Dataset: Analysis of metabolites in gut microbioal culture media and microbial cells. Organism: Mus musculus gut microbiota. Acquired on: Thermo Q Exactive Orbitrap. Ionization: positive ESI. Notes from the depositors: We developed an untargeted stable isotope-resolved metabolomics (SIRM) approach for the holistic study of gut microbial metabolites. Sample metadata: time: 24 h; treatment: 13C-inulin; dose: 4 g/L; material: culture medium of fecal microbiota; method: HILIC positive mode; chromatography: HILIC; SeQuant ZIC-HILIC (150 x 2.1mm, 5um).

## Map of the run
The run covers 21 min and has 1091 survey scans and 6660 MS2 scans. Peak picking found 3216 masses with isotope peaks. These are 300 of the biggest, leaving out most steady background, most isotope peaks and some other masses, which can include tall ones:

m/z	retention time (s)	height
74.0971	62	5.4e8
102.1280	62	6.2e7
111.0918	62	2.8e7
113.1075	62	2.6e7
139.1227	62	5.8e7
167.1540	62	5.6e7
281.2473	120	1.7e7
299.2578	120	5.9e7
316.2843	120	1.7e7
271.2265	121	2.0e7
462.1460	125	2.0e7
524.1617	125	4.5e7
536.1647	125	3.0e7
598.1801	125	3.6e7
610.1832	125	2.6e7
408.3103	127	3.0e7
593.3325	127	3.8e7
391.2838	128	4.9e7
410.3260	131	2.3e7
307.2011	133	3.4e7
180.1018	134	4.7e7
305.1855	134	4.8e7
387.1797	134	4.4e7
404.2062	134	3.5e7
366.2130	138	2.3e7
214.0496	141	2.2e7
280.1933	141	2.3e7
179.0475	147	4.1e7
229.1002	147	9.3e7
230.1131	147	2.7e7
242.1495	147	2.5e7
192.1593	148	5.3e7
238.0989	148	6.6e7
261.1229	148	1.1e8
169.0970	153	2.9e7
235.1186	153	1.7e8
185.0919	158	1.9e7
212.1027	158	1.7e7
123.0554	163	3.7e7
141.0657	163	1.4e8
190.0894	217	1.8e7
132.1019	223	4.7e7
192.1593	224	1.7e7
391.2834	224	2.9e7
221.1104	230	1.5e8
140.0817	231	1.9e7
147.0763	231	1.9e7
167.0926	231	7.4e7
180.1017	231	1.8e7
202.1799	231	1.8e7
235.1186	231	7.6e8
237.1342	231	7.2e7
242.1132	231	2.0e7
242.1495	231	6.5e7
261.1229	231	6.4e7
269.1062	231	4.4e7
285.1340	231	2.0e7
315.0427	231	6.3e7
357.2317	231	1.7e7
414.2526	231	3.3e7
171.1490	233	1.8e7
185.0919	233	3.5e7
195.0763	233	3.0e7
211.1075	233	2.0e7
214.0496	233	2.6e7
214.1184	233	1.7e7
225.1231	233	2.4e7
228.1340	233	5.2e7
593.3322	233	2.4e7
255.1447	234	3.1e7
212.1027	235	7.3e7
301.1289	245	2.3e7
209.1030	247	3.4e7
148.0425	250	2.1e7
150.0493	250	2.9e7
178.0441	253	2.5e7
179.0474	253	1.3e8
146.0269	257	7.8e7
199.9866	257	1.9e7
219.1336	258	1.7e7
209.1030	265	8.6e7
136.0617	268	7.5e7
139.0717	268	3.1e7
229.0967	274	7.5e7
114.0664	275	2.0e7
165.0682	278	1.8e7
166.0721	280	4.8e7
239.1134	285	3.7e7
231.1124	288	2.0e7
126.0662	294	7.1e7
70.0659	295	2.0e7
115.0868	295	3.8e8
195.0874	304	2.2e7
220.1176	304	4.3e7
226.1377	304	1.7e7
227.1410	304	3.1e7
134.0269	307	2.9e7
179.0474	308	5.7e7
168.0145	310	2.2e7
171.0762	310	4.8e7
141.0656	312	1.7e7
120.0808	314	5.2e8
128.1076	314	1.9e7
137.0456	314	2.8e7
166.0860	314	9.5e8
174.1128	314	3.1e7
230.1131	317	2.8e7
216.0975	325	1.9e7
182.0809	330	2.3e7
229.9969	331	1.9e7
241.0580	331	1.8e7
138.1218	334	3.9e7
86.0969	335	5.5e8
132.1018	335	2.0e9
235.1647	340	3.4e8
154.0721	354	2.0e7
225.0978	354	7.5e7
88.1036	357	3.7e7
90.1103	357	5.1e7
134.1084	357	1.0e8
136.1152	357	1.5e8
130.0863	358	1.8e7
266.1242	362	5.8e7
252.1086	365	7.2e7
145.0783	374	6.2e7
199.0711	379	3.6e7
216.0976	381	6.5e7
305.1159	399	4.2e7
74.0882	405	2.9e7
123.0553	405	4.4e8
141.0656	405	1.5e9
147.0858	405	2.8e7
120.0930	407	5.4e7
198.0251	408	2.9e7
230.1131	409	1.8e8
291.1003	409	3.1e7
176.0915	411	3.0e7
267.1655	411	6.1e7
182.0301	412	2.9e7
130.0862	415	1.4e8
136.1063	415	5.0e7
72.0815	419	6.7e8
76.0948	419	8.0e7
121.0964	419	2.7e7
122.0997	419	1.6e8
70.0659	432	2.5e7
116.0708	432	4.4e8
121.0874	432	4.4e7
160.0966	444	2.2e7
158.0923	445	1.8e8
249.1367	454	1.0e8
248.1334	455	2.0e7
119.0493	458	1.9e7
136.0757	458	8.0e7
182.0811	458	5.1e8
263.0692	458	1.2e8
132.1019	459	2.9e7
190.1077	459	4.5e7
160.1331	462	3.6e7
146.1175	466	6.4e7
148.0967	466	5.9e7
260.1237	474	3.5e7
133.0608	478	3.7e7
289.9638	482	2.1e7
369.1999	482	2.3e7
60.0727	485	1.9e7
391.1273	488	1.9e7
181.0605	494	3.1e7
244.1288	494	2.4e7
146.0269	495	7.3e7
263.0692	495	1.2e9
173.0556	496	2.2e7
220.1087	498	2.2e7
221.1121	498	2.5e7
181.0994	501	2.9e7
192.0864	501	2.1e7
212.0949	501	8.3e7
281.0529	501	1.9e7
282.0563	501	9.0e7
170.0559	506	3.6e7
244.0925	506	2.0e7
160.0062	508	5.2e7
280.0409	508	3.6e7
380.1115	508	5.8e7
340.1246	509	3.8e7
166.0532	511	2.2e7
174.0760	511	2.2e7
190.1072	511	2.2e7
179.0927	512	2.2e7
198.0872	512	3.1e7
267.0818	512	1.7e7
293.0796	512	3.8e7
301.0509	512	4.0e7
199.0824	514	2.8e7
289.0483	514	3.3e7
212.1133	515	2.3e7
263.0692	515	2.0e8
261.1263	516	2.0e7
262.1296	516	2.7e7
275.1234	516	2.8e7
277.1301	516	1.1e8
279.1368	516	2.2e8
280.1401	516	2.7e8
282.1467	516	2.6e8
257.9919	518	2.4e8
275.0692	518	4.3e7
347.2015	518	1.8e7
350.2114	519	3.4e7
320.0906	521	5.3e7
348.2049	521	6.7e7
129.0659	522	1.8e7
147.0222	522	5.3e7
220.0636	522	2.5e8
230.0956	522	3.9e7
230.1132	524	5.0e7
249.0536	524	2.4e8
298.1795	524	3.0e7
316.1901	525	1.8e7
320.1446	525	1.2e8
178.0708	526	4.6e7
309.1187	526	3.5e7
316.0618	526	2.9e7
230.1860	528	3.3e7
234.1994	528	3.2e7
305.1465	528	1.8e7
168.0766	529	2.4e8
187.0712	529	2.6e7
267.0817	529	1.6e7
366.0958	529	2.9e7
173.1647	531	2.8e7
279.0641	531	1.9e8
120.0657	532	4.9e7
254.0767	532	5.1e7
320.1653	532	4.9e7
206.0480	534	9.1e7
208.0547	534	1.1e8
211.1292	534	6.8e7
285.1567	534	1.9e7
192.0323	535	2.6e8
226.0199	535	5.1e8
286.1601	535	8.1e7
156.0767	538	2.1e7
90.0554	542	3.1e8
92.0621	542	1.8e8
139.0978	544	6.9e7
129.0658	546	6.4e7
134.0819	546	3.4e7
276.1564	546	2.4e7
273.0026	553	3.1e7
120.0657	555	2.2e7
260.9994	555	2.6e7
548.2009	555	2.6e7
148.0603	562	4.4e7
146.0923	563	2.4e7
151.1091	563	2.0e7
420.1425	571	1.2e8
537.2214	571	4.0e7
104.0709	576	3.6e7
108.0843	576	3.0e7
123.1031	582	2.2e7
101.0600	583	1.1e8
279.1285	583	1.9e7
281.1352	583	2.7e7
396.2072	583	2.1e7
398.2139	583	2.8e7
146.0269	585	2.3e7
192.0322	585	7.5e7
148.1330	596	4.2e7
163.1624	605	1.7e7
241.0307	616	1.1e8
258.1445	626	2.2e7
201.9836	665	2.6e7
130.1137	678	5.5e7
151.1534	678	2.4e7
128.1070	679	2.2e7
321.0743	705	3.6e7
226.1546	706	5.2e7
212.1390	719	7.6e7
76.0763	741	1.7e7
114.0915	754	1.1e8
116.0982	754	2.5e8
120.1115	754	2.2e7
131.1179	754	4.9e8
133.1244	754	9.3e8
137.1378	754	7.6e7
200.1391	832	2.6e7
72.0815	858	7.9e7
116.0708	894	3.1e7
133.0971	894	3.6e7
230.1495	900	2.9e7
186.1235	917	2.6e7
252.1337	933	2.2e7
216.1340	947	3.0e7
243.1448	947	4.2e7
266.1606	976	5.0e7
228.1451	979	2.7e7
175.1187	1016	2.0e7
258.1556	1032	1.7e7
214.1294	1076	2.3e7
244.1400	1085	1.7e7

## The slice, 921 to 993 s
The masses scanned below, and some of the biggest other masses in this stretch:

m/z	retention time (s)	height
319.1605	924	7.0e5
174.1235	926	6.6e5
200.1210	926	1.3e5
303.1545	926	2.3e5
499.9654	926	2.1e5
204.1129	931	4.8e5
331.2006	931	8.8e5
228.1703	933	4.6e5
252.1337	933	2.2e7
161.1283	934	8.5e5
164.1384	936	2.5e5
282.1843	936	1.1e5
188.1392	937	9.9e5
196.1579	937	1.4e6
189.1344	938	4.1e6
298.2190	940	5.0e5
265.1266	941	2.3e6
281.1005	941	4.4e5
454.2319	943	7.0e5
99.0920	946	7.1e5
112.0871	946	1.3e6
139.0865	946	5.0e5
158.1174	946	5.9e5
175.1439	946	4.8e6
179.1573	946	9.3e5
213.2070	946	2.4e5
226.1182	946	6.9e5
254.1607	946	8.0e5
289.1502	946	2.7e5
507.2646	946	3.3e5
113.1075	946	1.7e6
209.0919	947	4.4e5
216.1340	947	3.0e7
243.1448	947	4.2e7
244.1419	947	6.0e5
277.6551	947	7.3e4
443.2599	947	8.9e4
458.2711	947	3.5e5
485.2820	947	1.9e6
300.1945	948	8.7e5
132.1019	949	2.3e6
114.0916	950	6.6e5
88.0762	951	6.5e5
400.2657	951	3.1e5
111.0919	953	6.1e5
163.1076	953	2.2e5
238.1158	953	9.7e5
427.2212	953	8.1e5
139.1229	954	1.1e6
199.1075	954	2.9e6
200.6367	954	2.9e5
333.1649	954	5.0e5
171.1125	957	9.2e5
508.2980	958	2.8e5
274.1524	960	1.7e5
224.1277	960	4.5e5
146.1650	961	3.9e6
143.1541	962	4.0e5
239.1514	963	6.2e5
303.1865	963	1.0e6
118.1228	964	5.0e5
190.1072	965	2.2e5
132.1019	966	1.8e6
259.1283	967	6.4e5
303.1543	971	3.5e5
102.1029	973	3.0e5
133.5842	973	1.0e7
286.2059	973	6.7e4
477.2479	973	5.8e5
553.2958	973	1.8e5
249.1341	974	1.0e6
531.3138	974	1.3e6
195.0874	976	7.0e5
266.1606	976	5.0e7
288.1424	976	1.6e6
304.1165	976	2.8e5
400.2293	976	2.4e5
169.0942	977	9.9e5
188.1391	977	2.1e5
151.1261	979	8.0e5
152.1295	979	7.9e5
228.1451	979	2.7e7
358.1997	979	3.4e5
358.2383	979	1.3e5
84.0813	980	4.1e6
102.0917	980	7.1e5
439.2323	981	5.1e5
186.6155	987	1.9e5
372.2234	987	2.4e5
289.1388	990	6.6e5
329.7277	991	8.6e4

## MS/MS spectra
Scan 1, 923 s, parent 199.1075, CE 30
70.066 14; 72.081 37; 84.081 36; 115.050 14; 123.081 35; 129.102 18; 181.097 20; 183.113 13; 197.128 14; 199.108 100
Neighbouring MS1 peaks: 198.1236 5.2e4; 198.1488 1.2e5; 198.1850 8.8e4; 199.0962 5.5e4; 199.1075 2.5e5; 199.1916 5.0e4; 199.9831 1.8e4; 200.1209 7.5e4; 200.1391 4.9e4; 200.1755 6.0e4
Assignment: Ion formula C9H15N2O3+; adduct and structure open.
Peak assignments:
- 70.066 C4H8N+
- 72.081 C4H10N+
- 84.081 C5H10N+
- 115.050 C4H7N2O2+
- 123.081 C8H11O+
- 129.102 C6H13N2O+
- 181.097 C9H13N2O2+
- 199.108 C9H15N2O3+ (precursor)

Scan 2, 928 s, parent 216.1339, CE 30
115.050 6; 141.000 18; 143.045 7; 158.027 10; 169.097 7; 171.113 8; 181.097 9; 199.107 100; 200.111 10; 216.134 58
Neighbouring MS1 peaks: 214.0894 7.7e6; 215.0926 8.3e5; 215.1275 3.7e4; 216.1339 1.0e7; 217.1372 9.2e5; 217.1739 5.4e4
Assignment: Ion formula C9H18N3O3+; adduct and structure open.
Peak assignments:
- 115.050 C4H7N2O2+
- 143.045 C5H7N2O3+
- 169.097 C8H13N2O2+
- 171.113 C8H15N2O2+
- 181.097 C9H13N2O2+
- 199.107 C9H15N2O3+
- 216.134 C9H18N3O3+ (precursor)

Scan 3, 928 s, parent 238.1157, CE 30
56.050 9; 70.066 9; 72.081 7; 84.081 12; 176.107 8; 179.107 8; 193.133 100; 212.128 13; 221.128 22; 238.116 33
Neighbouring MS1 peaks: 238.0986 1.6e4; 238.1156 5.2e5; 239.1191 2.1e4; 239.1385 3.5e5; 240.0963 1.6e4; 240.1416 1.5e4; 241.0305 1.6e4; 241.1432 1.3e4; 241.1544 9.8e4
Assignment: Ion formula C9H17N3NaO3+; adduct and structure open. Another ion of the same compound would help confirm this. Much of the strong signal is not assigned to this ion.

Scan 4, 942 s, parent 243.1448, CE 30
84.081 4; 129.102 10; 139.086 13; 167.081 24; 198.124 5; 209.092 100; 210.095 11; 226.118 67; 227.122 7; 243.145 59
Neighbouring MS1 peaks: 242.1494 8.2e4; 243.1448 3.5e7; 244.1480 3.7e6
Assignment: Ion formula C10H19N4O3+; adduct and structure open.
Peak assignments:
- 129.102 C6H13N2O+
- 139.086 C7H11N2O+
- 167.081 C8H11N2O2+
- 198.124 C9H16N3O2+
- 226.118 C10H16N3O3+
- 243.145 C10H19N4O3+ (precursor)
Structure candidates for C10H18N4O3 [M+H]+, most likely first:
- 2-amino-N-(2-oxoazepan-3-yl)butanediamide, NC(=O)CC(N)C(=O)NC1CCCCNC1=O: 29%
- 2-[5-(4-aminobutyl)-3,6-dioxopiperazin-2-yl]acetamide, NCCCCC1NC(=O)C(CC(N)=O)NC1=O (in silico): 3%
- other: 68%

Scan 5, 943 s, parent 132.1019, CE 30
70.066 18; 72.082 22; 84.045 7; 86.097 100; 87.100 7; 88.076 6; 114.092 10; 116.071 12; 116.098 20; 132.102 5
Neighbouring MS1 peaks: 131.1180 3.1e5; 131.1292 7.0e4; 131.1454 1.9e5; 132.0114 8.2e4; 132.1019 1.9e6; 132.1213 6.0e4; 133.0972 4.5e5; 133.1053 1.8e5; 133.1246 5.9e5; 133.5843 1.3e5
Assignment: C6H14NO2+; most likely C6H13NO2 as [M+H]+. No structure assigned. Class: Carboxylic acids and derivatives.
Peak assignments:
- 70.066 C4H8N+
- 72.082 C4H10N+
- 84.045 C4H6NO+
- 86.097 C5H12N+
- 88.076 C4H10NO+
- 114.092 C6H12NO+
- 116.071 C5H10NO2+
- 132.102 C6H14NO2+ (precursor)
Structure candidates for C6H13NO2 [M+H]+, most likely first:
- Leucine, CC(C)CC(N)C(=O)O: 29%
- Isoleucine, CCC(C)C(N)C(=O)O: 10%
- other: 61%

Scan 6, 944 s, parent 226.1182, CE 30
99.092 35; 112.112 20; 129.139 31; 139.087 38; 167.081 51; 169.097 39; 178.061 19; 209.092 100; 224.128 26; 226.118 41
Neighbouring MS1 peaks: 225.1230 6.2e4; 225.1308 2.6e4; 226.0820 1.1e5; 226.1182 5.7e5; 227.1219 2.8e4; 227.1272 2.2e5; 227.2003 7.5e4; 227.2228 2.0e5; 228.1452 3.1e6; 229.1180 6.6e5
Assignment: Elutes with scan 4, and the two masses fit one molecule, C10H18N4O3, as [M+H]+ there and [M+H-NH3]+ here. That would make the ion C10H16N3O3+.
Peak assignments:
- 99.092 C5H11N2+
- 112.112 C7H14N+
- 139.087 C7H11N2O+
- 167.081 C8H11N2O2+
- 169.097 C8H13N2O2+
- 178.061 C8H8N3O2+
- 209.092 C10H13N2O3+
- 226.118 C10H16N3O3+ (precursor)

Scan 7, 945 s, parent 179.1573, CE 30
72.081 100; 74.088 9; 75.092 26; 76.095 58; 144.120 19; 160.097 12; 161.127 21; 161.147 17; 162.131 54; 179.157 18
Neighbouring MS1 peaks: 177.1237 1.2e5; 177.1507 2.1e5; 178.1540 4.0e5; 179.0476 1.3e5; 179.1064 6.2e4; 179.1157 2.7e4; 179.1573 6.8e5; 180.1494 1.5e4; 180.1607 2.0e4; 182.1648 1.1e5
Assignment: Losses from the precursor: NH3 to 162.131, H2O to 161.147, H2O + NH3 to 144.120. By mass alone: 75.092 C3H11N2+.

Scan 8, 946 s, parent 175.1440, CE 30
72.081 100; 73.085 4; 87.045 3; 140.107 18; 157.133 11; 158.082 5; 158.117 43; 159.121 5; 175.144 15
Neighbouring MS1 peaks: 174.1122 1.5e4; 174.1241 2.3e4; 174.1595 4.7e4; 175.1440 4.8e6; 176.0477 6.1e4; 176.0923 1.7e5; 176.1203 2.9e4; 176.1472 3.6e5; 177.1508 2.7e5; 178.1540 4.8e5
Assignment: C8H19N2O2+; most likely C8H18N2O2 as [M+H]+. No structure assigned.
Peak assignments:
- 72.081 C4H10N+
- 140.107 C8H14NO+
- 157.133 C8H17N2O+
- 158.117 C8H16NO2+
- 175.144 C8H19N2O2+ (precursor)
Structure candidates for C8H18N2O2 [M+H]+, most likely first:
- 4-(4-aminobutylamino)butanoic acid, NCCCCNCCCC(=O)O (in silico): 10%
- CC(O)CC(=O)NCCCCN (in silico): 3%
- other: 87%

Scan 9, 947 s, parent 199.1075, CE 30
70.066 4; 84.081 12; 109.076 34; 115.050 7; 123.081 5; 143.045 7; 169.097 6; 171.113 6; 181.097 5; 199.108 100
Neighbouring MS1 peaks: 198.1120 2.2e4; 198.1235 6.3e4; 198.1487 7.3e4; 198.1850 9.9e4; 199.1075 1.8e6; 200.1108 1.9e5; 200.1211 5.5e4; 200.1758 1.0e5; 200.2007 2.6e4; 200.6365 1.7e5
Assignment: Ion formula C9H15N2O3+; adduct and structure open.
Peak assignments:
- 70.066 C4H8N+
- 84.081 C5H10N+
- 109.076 C6H9N2+
- 115.050 C4H7N2O2+
- 123.081 C8H11O+
- 143.045 C5H7N2O3+
- 169.097 C8H13N2O2+
- 171.113 C8H15N2O2+
- 181.097 C9H13N2O2+
- 199.108 C9H15N2O3+ (precursor)

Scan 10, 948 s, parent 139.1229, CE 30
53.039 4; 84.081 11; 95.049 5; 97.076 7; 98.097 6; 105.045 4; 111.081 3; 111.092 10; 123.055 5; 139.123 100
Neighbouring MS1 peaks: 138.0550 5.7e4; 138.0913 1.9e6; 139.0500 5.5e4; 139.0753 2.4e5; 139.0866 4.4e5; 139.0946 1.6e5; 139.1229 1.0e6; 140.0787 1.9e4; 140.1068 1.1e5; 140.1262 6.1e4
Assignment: Ion formula C8H15N2+; adduct and structure open.
Peak assignments:
- 53.039 C4H5+
- 84.081 C5H10N+
- 97.076 C5H9N2+
- 98.097 C6H12N+
- 111.092 C6H11N2+
- 139.123 C8H15N2+ (precursor)

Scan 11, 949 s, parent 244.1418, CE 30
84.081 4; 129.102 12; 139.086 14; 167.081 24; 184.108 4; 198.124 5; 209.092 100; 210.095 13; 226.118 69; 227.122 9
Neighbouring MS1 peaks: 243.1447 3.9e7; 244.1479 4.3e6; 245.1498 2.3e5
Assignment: By mass alone: 139.086 C7H11N2O+, 129.102 C6H13N2O+. The spectrum may be mixed.

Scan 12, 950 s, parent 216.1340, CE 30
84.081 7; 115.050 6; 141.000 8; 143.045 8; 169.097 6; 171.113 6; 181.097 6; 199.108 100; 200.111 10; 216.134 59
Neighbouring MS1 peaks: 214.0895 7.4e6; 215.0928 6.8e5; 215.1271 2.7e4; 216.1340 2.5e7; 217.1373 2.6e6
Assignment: Ion formula C9H18N3O3+; adduct and structure open.
Peak assignments:
- 84.081 C5H10N+
- 115.050 C4H7N2O2+
- 143.045 C5H7N2O3+
- 169.097 C8H13N2O2+
- 171.113 C8H15N2O2+
- 181.097 C9H13N2O2+
- 199.108 C9H15N2O3+
- 216.134 C9H18N3O3+ (precursor)

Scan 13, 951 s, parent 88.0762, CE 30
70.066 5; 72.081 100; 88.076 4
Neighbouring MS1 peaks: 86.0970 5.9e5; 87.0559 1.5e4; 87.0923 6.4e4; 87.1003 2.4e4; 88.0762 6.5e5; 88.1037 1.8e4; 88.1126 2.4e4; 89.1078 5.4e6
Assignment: Ion formula C4H10NO+; adduct and structure open.

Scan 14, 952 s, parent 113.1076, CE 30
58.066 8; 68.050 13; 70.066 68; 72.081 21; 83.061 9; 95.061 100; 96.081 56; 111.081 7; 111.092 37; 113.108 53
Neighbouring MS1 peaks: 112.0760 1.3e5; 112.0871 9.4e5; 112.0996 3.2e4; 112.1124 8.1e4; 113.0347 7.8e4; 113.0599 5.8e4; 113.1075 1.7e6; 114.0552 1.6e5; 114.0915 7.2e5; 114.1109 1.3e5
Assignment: C6H13N2+; most likely C6H12N2 as [M+H]+. No structure assigned.
Peak assignments:
- 58.066 C3H8N+
- 68.050 C4H6N+
- 70.066 C4H8N+
- 72.081 C4H10N+
- 83.061 C4H7N2+
- 96.081 C6H10N+
- 113.108 C6H13N2+ (precursor)

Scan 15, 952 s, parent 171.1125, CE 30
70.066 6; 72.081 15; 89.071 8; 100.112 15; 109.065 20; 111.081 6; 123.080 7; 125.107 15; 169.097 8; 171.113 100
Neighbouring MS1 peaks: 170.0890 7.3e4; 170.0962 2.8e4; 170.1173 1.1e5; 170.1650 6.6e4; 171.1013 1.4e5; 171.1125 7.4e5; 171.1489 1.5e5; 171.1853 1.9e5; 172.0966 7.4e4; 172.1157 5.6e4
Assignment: Ion formula C8H15N2O2+; adduct and structure open.
Peak assignments:
- 70.066 C4H8N+
- 72.081 C4H10N+
- 89.071 C3H9N2O+
- 100.112 C6H14N+
- 109.065 C7H9O+
- 111.081 C7H11O+
- 125.107 C7H13N2+
- 171.113 C8H15N2O2+ (precursor)

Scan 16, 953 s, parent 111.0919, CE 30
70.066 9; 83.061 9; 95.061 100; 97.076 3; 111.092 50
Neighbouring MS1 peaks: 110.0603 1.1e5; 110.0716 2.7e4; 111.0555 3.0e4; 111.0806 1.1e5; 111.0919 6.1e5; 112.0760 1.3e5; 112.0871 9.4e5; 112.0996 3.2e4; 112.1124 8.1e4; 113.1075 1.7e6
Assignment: Ion formula C6H11N2+; adduct and structure open.
Peak assignments:
- 70.066 C4H8N+
- 83.061 C4H7N2+
- 95.061 C5H7N2+
- 111.092 C6H11N2+ (precursor)

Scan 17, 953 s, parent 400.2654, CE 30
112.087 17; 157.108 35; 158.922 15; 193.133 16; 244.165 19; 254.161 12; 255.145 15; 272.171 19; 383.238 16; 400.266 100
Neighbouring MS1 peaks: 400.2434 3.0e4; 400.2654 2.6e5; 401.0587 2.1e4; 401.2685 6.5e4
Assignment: Formula candidates: C17H34N7O4+, score 0.11. By mass alone: 157.108 C6H13N4O+, 112.087 C5H10N3+.

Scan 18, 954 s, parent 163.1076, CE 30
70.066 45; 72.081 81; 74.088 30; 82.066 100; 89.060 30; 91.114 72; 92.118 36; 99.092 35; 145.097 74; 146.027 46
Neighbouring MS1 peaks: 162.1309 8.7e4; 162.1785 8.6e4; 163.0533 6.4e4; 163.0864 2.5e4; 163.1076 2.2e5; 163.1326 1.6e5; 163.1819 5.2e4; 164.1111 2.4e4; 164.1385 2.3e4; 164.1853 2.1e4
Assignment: C6H15N2O3+; most likely C6H14N2O3 as [M+H]+. No structure assigned. The spectrum may be mixed.
Peak assignments:
- 70.066 C4H8N+
- 72.081 C4H10N+
- 82.066 C5H8N+
- 89.060 C4H9O2+
- 99.092 C5H11N2+
- 145.097 C6H13N2O2+

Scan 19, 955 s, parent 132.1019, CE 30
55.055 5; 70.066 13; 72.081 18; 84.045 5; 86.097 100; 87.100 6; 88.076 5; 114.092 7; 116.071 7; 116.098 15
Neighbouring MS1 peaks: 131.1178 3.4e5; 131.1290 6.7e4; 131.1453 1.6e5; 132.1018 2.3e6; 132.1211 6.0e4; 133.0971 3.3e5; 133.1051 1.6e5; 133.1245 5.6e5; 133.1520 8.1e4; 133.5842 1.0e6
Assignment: C6H14NO2+; most likely C6H13NO2 as [M+H]+. No structure assigned.
Peak assignments:
- 55.055 C4H7+
- 70.066 C4H8N+
- 72.081 C4H10N+
- 84.045 C4H6NO+
- 86.097 C5H12N+
- 88.076 C4H10NO+
- 114.092 C6H12NO+
- 116.071 C5H10NO2+
Structure candidates for C6H13NO2 [M+H]+, most likely first:
- Leucine, CC(C)CC(N)C(=O)O: 29%
- Isoleucine, CCC(C)C(N)C(=O)O: 10%
- other: 61%

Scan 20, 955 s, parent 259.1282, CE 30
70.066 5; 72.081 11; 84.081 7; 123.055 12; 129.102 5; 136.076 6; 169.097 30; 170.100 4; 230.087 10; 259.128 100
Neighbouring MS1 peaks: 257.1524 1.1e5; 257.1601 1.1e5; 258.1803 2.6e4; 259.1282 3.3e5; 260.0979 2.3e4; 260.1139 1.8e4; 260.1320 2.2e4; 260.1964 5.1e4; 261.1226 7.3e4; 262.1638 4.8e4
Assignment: Best formula C11H18N2O5 as [M+H]+; not identified further.
Peak assignments:
- 70.066 C4H8N+
- 72.081 C4H10N+
- 84.081 C5H10N+
- 123.055 C6H7N2O+
- 129.102 C6H13N2O+
- 136.076 C8H10NO+
- 169.097 C8H13N2O2+
- 259.128 C11H19N2O5+ (precursor)

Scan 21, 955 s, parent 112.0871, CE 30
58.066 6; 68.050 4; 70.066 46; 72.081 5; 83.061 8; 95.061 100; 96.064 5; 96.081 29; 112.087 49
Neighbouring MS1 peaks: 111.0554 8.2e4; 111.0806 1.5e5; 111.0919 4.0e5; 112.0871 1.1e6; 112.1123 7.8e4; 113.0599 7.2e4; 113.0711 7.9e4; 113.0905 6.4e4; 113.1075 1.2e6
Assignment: [M+H]+ of C5H9N3, probably Histamine, NCCc1c[nH]cn1.
Peak assignments:
- 58.066 C3H8N+
- 70.066 C4H8N+
- 72.081 C4H10N+
- 83.061 C4H7N2+
- 95.061 C5H7N2+
- 112.087 C5H10N3+ (precursor)
Structure candidates for C5H9N3 [M+H]+, most likely first:
- Histamine, NCCc1c[nH]cn1: 79%
- other: 21%

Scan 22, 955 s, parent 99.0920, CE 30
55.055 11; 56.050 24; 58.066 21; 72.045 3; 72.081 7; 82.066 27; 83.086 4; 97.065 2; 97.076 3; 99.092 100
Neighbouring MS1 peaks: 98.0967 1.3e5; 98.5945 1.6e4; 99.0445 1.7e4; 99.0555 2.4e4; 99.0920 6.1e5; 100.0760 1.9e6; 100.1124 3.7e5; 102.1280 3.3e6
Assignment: Ion formula C5H11N2+; adduct and structure open.
Peak assignments:
- 55.055 C4H7+
- 56.050 C3H6N+
- 58.066 C3H8N+
- 72.081 C4H10N+
- 82.066 C5H8N+
- 99.092 C5H11N2+ (precursor)

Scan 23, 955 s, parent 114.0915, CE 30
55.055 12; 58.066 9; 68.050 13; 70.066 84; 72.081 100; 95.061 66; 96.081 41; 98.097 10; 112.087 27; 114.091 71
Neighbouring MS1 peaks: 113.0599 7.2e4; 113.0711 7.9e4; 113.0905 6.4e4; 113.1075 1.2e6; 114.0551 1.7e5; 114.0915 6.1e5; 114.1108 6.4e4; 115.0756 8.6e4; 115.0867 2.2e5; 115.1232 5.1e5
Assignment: C6H12NO+; most likely C6H11NO as [M+H]+. No structure assigned.
Peak assignments:
- 55.055 C4H7+
- 58.066 C3H8N+
- 68.050 C4H6N+
- 70.066 C4H8N+
- 72.081 C4H10N+
- 96.081 C6H10N+
- 114.091 C6H12NO+ (precursor)

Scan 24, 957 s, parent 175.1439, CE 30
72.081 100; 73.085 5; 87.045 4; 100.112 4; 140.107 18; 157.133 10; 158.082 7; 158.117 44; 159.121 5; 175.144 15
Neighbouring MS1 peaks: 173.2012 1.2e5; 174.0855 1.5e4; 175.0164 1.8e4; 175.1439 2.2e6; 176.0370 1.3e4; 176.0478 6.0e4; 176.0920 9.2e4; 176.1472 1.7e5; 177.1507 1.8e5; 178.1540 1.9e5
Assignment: C8H19N2O2+; most likely C8H18N2O2 as [M+H]+. No structure assigned.
Peak assignments:
- 72.081 C4H10N+
- 100.112 C6H14N+
- 140.107 C8H14NO+
- 157.133 C8H17N2O+
- 158.117 C8H16NO2+
- 175.144 C8H19N2O2+ (precursor)
Structure candidates for C8H18N2O2 [M+H]+, most likely first:
- 4-(4-aminobutylamino)butanoic acid, NCCCCNCCCC(=O)O (in silico): 10%
- CC(O)CC(=O)NCCCCN (in silico): 3%
- other: 87%

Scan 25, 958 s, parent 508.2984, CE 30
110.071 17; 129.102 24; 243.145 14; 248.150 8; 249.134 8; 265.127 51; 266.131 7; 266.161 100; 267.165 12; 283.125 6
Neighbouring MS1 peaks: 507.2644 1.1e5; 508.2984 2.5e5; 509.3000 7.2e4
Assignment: By mass alone: 129.102 C6H13N2O+, 110.071 C5H8N3+.

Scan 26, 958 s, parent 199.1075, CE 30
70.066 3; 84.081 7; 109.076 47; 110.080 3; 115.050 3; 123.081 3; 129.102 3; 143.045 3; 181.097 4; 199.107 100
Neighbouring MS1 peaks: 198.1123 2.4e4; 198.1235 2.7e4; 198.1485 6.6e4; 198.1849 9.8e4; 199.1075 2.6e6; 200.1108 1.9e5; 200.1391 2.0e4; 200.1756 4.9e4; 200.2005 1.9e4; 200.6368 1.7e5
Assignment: Ion formula C9H15N2O3+; adduct and structure open.
Peak assignments:
- 70.066 C4H8N+
- 84.081 C5H10N+
- 109.076 C6H9N2+
- 115.050 C4H7N2O2+
- 123.081 C8H11O+
- 129.102 C6H13N2O+
- 143.045 C5H7N2O3+
- 181.097 C9H13N2O2+
- 199.107 C9H15N2O3+ (precursor)

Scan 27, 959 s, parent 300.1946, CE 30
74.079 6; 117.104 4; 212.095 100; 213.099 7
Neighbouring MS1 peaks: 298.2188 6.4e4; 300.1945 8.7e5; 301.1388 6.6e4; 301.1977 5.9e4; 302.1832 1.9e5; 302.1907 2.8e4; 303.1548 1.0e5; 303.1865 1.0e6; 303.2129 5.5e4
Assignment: Unknown.

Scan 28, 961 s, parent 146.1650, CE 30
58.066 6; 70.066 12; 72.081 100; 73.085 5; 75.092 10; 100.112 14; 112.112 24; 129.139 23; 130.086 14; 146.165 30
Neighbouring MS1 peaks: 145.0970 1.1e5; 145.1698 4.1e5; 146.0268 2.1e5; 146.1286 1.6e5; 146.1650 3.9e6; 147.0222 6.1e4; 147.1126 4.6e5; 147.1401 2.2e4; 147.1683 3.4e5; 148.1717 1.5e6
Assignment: spermidine, C7H19N3, [M+H]+, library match (level 2). SMILES NCCCCNCCCN.
Peak assignments:
- 58.066 C3H8N+
- 72.081 C4H10N+ from *CCCCN
- 75.092 C3H11N2+
- 129.139 C7H17N2+
- 146.165 C7H20N3+ (precursor)

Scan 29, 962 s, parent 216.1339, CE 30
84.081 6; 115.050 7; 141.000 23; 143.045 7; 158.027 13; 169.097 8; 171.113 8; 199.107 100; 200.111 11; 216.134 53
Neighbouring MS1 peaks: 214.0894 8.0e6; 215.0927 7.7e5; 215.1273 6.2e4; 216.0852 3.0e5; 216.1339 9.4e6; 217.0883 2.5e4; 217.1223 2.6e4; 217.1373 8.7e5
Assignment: Ion formula C9H18N3O3+; adduct and structure open.
Peak assignments:
- 84.081 C5H10N+
- 115.050 C4H7N2O2+
- 143.045 C5H7N2O3+
- 169.097 C8H13N2O2+
- 171.113 C8H15N2O2+
- 199.107 C9H15N2O3+
- 216.134 C9H18N3O3+ (precursor)

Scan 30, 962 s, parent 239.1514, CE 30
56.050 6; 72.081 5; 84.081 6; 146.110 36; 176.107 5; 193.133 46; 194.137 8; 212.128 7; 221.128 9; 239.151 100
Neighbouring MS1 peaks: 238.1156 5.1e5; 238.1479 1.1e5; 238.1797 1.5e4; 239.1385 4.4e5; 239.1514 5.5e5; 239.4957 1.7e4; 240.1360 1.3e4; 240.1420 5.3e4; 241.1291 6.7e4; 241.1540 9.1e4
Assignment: By mass alone: 84.081 C5H10N+, 72.081 C4H10N+.

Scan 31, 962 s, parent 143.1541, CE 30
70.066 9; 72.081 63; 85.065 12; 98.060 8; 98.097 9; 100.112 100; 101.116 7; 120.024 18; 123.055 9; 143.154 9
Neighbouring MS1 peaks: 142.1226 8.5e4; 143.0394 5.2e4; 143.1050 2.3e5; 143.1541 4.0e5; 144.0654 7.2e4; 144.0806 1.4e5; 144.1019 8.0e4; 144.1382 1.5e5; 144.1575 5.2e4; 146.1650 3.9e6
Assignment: Ion formula C8H19N2+; adduct and structure open.
Peak assignments:
- 70.066 C4H8N+
- 72.081 C4H10N+
- 98.097 C6H12N+
- 100.112 C6H14N+
- 143.154 C8H19N2+ (precursor)

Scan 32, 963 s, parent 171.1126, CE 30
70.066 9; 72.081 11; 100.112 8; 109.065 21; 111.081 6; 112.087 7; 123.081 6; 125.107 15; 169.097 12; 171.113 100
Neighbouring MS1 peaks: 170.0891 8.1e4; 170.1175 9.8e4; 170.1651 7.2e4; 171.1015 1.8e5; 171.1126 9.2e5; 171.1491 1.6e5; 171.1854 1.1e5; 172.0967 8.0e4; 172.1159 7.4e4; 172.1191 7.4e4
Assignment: Ion formula C8H15N2O2+; adduct and structure open.
Peak assignments:
- 70.066 C4H8N+
- 72.081 C4H10N+
- 100.112 C6H14N+
- 109.065 C7H9O+
- 111.081 C7H11O+
- 125.107 C7H13N2+
- 171.113 C8H15N2O2+ (precursor)

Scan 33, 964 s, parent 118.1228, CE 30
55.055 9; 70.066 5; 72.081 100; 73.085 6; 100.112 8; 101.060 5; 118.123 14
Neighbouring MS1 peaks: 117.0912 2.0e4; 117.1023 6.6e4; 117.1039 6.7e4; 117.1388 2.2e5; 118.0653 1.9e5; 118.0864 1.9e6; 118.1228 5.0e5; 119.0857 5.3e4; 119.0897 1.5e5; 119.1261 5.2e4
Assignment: Tentatively N,N-Diethylethanolamine, CCN(CC)CCO (C6H15NO, [M+H]+). Class: Organonitrogen compounds. The spectrum may be mixed.
Peak assignments:
- 55.055 C4H7+
- 70.066 C4H8N+
- 72.081 C4H10N+
- 100.112 C6H14N+
- 118.123 C6H16NO+ (precursor)
Structure candidates for C6H15NO [M+H]+, most likely first:
- N,N-Diethylethanolamine, CCN(CC)CCO: 62%
- other: 38%

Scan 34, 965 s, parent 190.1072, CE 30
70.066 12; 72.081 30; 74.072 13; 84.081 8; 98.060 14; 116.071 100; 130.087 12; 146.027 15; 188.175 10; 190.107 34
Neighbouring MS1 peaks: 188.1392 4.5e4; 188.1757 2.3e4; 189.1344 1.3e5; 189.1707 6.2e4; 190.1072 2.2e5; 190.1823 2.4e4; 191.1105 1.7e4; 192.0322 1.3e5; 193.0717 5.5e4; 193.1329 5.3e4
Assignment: Ion formula C8H16NO4+; adduct and structure open.
Peak assignments:
- 70.066 C4H8N+
- 72.081 C4H10N+
- 84.081 C5H10N+
- 98.060 C5H8NO+
- 116.071 C5H10NO2+
- 130.087 C6H12NO2+
- 190.107 C8H16NO4+ (precursor)

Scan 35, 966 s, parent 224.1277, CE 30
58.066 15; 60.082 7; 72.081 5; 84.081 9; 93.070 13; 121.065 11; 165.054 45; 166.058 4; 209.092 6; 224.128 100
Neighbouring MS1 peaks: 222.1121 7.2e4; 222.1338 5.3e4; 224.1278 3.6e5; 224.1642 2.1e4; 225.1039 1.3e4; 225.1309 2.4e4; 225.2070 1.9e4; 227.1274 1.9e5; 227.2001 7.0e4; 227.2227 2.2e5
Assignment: Ion formula C12H18NO3+; adduct and structure open.
Peak assignments:
- 58.066 C3H8N+
- 60.082 C3H10N+
- 72.081 C4H10N+
- 84.081 C5H10N+
- 93.070 C7H9+
- 121.065 C8H9O+
- 165.054 C9H9O3+
- 224.128 C12H18NO3+ (precursor)

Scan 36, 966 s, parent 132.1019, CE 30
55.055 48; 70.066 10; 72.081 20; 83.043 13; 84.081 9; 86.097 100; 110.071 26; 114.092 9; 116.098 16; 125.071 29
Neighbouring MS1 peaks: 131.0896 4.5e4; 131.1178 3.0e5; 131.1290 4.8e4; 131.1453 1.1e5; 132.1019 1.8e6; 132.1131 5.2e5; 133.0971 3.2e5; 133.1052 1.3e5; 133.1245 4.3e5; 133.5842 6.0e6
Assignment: C6H14NO2+; most likely C6H13NO2 as [M+H]+. No structure assigned.
Peak assignments:
- 55.055 C4H7+
- 70.066 C4H8N+
- 72.081 C4H10N+
- 84.081 C5H10N+
- 86.097 C5H12N+
- 114.092 C6H12NO+
Structure candidates for C6H13NO2 [M+H]+, most likely first:
- Leucine, CC(C)CC(N)C(=O)O: 27%
- Isoleucine, CCC(C)C(N)C(=O)O: 10%
- other: 63%

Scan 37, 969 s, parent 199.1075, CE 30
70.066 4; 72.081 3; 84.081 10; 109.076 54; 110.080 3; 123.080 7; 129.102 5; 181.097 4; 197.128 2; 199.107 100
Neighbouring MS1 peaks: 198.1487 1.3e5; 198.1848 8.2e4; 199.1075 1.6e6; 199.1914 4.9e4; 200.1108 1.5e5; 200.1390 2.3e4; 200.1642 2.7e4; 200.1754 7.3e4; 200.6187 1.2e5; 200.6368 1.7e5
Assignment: Ion formula C9H15N2O3+; adduct and structure open.
Peak assignments:
- 70.066 C4H8N+
- 72.081 C4H10N+
- 84.081 C5H10N+
- 109.076 C6H9N2+
- 123.080 C8H11O+
- 129.102 C6H13N2O+
- 181.097 C9H13N2O2+
- 199.107 C9H15N2O3+ (precursor)

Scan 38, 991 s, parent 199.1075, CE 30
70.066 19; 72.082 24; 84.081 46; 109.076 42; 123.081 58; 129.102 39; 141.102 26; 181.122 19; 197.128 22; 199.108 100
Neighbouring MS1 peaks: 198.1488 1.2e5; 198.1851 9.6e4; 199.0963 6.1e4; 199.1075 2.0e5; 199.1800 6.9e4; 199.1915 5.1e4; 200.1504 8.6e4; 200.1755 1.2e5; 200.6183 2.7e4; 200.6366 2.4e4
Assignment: Ion formula C9H15N2O3+; adduct and structure open.
Peak assignments:
- 70.066 C4H8N+
- 72.082 C4H10N+
- 84.081 C5H10N+
- 109.076 C6H9N2+
- 123.081 C8H11O+
- 129.102 C6H13N2O+
- 141.102 C7H13N2O+
- 199.108 C9H15N2O3+ (precursor)

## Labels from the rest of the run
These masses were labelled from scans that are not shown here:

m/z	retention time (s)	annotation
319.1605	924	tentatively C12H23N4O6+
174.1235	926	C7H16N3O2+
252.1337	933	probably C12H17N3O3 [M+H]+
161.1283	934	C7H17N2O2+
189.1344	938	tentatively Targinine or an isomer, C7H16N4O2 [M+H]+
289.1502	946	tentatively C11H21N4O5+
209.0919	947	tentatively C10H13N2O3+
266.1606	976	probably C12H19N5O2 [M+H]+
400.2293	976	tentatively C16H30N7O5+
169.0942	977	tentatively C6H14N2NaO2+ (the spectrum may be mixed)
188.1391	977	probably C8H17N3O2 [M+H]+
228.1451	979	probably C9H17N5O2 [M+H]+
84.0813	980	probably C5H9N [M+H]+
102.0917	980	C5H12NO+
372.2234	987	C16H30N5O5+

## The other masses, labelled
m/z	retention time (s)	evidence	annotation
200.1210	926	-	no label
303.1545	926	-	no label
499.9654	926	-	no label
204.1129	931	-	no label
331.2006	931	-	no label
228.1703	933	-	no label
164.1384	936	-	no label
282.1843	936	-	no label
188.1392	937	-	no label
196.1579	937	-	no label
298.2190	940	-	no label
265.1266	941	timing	probably [M+Na]+ of the molecule that gives 243.1448 (C10H18N4O3)
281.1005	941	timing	probably [M+K]+ of the molecule that gives 243.1448 (C10H18N4O3)
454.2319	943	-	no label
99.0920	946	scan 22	C5H11N2+
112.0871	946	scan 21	likely Histamine, C5H9N3 [M+H]+
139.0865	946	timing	probably an in-source fragment of the molecule that gives 243.1448 (C10H18N4O3)
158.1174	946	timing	probably [M+H-NH3]+ of the molecule that gives 175.1439 (C8H18N2O2)
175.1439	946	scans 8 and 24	probably C8H18N2O2 [M+H]+
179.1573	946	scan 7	no label
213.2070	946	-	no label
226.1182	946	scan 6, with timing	probably [M+H-NH3]+ of the molecule that gives 243.1448 (C10H18N4O3)
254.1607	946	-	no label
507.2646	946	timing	probably [2M+Na]+ of the molecule that gives 243.1448 (C10H18N4O3)
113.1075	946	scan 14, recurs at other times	probably C6H12N2 [M+H]+ (perhaps background, or a peak's tail)
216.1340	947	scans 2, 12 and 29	C9H18N3O3+
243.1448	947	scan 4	C10H19N4O3+, which with 265.1266, 281.1005, 485.2820, 507.2646, 226.1182 and 139.0865 fits [M+H]+ of C10H18N4O3
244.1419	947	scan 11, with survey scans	probably an isotope peak of 243.1448
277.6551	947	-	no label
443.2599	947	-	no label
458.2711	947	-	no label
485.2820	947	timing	probably [2M+H]+ of the molecule that gives 243.1448 (C10H18N4O3)
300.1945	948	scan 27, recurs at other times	no label (perhaps background, or a peak's tail)
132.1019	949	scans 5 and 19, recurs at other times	probably C6H13NO2 [M+H]+ (perhaps background, or a peak's tail)
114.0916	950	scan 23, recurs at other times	probably C6H11NO [M+H]+ (perhaps background, or a peak's tail)
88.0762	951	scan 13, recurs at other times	probably C4H10NO+ (perhaps background, or a peak's tail)
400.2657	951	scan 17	no label
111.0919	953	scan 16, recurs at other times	C6H11N2+ (perhaps background, or a peak's tail)
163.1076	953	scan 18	probably C6H14N2O3 [M+H]+ (the spectrum may be mixed)
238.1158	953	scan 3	probably C9H17N3NaO3+ (the spectrum may be mixed)
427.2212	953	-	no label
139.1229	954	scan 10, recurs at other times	C8H15N2+ (perhaps background, or a peak's tail)
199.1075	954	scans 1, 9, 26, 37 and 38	C9H15N2O3+
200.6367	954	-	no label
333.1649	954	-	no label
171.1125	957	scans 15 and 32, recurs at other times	C8H15N2O2+ (perhaps background, or a peak's tail)
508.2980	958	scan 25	no label
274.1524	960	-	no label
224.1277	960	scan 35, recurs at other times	C12H18NO3+ (perhaps background, or a peak's tail)
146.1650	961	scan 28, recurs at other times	putatively spermidine, C7H19N3 [M+H]+ (perhaps background, or a peak's tail)
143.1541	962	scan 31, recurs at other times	C8H19N2+ (perhaps background, or a peak's tail)
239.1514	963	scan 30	no label
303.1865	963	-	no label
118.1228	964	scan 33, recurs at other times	tentatively N,N-Diethylethanolamine, C6H15NO [M+H]+ (the spectrum may be mixed), usually a lab contaminant (perhaps background, or a peak's tail)
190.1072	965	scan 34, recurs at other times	C8H16NO4+ (perhaps background, or a peak's tail)
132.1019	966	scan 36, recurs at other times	probably C6H13NO2 [M+H]+ (perhaps background, or a peak's tail)
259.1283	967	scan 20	probably C11H18N2O5 [M+H]+
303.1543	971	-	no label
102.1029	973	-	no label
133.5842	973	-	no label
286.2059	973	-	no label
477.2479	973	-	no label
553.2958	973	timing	probably [2M+Na]+ of the molecule that gives 266.1606 (C12H19N5O2)
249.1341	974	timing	probably [M+H-NH3]+ of the molecule that gives 266.1606 (C12H19N5O2)
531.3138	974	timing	probably [2M+H]+ of the molecule that gives 266.1606 (C12H19N5O2)
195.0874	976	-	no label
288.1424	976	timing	probably [M+Na]+ of the molecule that gives 266.1606 (C12H19N5O2)
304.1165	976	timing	probably [M+K]+ of the molecule that gives 266.1606 (C12H19N5O2)
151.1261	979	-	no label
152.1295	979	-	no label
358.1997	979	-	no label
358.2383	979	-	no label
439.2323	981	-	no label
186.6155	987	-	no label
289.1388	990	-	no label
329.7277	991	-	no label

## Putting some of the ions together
- At 946 s, 2 masses probably come from one molecule, C8H18N2O2: 175.1439 [M+H]+ and 158.1174 [M+H-NH3]+.
- At 947 s, 7 masses probably come from one molecule, C10H18N4O3: 243.1448 [M+H]+, 265.1266 [M+Na]+, 281.1005 [M+K]+, 485.2820 [2M+H]+, 507.2646 [2M+Na]+, 226.1182 [M+H-NH3]+ and 139.0865 fragment.
- At 976 s, 6 masses probably come from one molecule, C12H19N5O2: 266.1606 [M+H]+, 288.1424 [M+Na]+, 304.1165 [M+K]+, 531.3138 [2M+H]+, 553.2958 [2M+Na]+ and 249.1341 [M+H-NH3]+.